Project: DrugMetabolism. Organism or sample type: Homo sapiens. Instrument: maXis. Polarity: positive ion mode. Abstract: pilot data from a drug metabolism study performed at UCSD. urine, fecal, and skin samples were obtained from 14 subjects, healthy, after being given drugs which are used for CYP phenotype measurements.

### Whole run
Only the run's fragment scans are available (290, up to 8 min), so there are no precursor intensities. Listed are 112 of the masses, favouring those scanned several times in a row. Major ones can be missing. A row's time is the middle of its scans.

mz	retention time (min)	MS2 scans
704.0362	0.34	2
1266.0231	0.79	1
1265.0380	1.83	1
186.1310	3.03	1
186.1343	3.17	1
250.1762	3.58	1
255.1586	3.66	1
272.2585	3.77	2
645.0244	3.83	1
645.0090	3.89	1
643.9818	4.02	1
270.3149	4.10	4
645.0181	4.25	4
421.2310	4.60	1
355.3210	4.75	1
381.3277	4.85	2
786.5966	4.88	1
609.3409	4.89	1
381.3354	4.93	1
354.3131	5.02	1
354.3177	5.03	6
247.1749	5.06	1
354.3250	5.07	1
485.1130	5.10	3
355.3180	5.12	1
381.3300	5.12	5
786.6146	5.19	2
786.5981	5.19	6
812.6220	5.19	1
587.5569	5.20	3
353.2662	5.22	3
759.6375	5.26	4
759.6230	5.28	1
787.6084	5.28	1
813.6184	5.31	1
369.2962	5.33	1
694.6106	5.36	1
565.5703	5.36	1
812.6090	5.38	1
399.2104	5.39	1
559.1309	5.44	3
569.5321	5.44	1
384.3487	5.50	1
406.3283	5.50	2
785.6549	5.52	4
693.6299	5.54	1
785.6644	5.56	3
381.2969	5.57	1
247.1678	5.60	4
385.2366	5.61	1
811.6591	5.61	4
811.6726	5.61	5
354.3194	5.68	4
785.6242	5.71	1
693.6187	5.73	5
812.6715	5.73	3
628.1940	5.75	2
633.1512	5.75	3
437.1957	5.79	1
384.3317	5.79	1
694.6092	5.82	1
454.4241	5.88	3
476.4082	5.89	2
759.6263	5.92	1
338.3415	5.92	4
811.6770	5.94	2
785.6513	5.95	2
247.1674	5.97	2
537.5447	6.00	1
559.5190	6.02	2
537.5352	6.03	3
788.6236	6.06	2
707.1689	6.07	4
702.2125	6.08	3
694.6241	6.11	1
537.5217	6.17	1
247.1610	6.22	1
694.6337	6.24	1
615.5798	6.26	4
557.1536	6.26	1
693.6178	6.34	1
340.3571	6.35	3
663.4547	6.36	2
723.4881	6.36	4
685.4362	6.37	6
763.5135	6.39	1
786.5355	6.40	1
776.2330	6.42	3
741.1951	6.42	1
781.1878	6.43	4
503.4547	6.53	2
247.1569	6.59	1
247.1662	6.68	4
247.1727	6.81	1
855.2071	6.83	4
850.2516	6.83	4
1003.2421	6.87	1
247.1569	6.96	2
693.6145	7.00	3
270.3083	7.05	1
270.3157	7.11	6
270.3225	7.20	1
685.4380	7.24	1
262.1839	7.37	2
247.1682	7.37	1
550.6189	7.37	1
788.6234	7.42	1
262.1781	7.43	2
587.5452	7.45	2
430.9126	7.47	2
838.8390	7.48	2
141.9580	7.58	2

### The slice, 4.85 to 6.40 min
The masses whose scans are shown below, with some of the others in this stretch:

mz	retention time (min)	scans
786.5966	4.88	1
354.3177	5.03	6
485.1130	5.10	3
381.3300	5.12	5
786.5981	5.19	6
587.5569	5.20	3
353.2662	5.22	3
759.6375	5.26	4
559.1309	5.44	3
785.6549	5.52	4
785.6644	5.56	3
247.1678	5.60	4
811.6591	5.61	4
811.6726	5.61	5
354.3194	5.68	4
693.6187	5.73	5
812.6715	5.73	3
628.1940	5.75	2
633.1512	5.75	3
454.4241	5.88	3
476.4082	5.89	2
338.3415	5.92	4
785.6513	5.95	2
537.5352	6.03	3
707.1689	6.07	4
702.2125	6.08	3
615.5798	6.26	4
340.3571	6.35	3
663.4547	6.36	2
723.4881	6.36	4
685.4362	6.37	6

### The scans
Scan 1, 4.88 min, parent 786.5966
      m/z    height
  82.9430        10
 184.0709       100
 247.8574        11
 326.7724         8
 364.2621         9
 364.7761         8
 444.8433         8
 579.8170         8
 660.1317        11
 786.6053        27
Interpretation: Lipid: PC 36:2 (C44H84NO8P, [M+H]+).
Peaks: 184.0709 C5H15NO4P+ | 786.6053 precursor

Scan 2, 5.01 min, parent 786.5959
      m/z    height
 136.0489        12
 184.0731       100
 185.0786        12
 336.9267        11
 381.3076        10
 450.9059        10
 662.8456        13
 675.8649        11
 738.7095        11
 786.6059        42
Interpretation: PC 36:2, C44H84NO8P, [M+H]+; phosphatidylcholine by its class-specific fragments.
Peaks: 381.3076 C20H46O4P+ | 786.6059 precursor

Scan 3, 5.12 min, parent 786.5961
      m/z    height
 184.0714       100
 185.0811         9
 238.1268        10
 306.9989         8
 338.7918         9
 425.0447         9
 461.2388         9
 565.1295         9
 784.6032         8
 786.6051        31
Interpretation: [M+H]+ of PC 36:2, C44H84NO8P (rule-based lipid annotation).
Peaks: 184.0714 C5H15NO4P+ | 185.0811 C9H13O4+

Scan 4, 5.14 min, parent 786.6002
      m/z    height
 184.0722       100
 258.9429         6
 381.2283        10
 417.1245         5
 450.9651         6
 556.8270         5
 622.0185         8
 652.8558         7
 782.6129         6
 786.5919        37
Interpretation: Lipid: PC 36:2 (C44H84NO8P, [M+H]+).
Peaks: 184.0722 C5H15NO4P+ | 786.5919 precursor

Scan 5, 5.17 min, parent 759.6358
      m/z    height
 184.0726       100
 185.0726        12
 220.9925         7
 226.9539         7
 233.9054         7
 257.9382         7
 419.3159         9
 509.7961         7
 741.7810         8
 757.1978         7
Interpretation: Level 3: SM 38:1;O2 | C43H87N2O6P | [M+H]+.
Peaks: 184.0726 C5H15NO4P+

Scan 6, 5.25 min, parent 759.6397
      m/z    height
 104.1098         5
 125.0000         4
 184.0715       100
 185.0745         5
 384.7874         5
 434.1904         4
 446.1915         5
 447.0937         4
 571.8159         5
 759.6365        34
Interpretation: Fragments are those of a sphingomyelin. Mass fits SM 38:1;O2, C43H87N2O6P, as [M+H]+.
Peaks: 184.0715 C5H15NO4P+ | 759.6365 precursor

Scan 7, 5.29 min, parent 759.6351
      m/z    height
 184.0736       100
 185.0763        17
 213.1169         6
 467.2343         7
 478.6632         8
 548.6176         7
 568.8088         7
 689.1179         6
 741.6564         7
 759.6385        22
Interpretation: SM 38:1;O2, C43H87N2O6P, [M+H]+; sphingomyelin by its class-specific fragments.

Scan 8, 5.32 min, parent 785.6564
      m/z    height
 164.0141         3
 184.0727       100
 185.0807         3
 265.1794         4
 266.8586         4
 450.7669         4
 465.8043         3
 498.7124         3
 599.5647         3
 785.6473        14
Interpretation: Lipid: SM 40:2;O2 (C45H89N2O6P, [M+H]+). Only the total of carbons and double bonds is known.
Peaks: 184.0727 C5H15NO4P+ | 785.6473 precursor

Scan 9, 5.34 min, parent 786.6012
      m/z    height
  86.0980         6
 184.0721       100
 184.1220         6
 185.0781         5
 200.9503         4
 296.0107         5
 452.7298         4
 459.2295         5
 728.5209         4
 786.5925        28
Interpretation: Lipid: PC 36:2 (C44H84NO8P, [M+H]+).
Peaks: 184.0721 C5H15NO4P+ | 786.5925 precursor

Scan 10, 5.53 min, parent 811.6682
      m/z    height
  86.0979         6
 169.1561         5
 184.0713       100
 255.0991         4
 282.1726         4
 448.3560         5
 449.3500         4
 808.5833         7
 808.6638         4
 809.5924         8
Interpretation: [M+H]+ of SM 42:3;O2, C47H91N2O6P (rule-based lipid annotation).
Peaks: 184.0713 C5H15NO4P+

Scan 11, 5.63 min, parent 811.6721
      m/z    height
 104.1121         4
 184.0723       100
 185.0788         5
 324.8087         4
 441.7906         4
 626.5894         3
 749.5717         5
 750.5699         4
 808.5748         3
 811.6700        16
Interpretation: sphingomyelin; SM 42:3;O2; C47H91N2O6P; [M+H]+.
Peaks: 184.0723 C5H15NO4P+ | 811.6700 precursor

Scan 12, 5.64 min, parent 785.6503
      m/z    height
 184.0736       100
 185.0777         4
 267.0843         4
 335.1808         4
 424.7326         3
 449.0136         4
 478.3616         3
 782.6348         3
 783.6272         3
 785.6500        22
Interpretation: Fragments are those of a sphingomyelin. Mass fits SM 40:2;O2, C45H89N2O6P, as [M+H]+.

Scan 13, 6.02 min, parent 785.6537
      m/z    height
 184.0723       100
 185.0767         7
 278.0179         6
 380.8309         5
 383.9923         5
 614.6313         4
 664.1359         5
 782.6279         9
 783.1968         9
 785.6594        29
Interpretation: [M+H]+ of SM 40:2;O2, C45H89N2O6P (rule-based lipid annotation).
Peaks: 184.0723 C5H15NO4P+

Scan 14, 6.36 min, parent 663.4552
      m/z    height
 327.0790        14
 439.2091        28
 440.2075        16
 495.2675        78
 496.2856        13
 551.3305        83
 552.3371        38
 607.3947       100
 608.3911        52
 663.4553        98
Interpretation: Formula C42H63O4P, ion [M+H]+. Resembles Tris(2,4-di-tert-butylphenyl)phosphate (CC(C)(C)c1ccc(OP(=O)(Oc2ccc(C(C)(C)C)cc2C(C)(C)C)Oc2ccc(C(C)(C)C)cc2C(C)(C)C)c(C(C)(C)C)c1) but not peak for peak; possibly an isomer. Class: Organic acids and derivatives > Organic phosphoric acids and derivatives.
Peaks: 495.2675 C30H40O4P+ | 551.3305 C34H48O4P+ | 607.3947 C38H56O4P+ (C4H8 lost) | 663.4553 precursor

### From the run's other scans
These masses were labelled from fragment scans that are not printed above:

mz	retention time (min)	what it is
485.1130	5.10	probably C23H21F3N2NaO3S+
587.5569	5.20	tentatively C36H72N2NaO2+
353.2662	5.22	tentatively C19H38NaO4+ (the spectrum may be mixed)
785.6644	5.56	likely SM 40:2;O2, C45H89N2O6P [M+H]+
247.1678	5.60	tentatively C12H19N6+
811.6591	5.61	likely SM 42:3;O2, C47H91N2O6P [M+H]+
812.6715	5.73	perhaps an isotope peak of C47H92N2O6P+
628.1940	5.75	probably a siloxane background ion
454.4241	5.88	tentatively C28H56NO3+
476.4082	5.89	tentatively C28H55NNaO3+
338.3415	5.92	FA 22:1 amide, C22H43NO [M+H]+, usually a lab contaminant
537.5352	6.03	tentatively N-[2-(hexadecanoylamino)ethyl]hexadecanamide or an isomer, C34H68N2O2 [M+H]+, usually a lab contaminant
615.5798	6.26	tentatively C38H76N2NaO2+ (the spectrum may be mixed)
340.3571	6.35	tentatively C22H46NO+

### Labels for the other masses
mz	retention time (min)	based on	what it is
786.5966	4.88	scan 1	PC 36:2, C44H84NO8P [M+H]+
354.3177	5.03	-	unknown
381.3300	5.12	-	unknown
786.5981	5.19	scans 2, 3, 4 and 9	PC 36:2, C44H84NO8P [M+H]+
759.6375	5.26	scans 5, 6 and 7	SM 38:1;O2, C43H87N2O6P [M+H]+
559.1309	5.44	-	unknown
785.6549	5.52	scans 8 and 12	SM 40:2;O2, C45H89N2O6P [M+H]+
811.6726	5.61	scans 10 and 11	SM 42:3;O2, C47H91N2O6P [M+H]+
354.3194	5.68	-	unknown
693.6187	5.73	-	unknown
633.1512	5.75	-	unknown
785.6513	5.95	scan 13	SM 40:2;O2, C45H89N2O6P [M+H]+
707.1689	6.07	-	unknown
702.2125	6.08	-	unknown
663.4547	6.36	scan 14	tentatively Tris(2,4-di-tert-butylphenyl)phosphate or an isomer, C42H63O4P [M+H]+, usually a lab contaminant
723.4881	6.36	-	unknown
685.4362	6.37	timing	probably [M+Na]+ of the molecule that gives 663.4547 (tentatively Tris(2,4-di-tert-butylphenyl)phosphate or an isomer), usually a lab contaminant

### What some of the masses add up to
- At 6.36 min, 2 masses probably come from one molecule, tentatively Tris(2,4-di-tert-butylphenyl)phosphate or an isomer (C42H63O4P), usually a lab contaminant: 663.4547 [M+H]+ and 685.4362 [M+Na]+.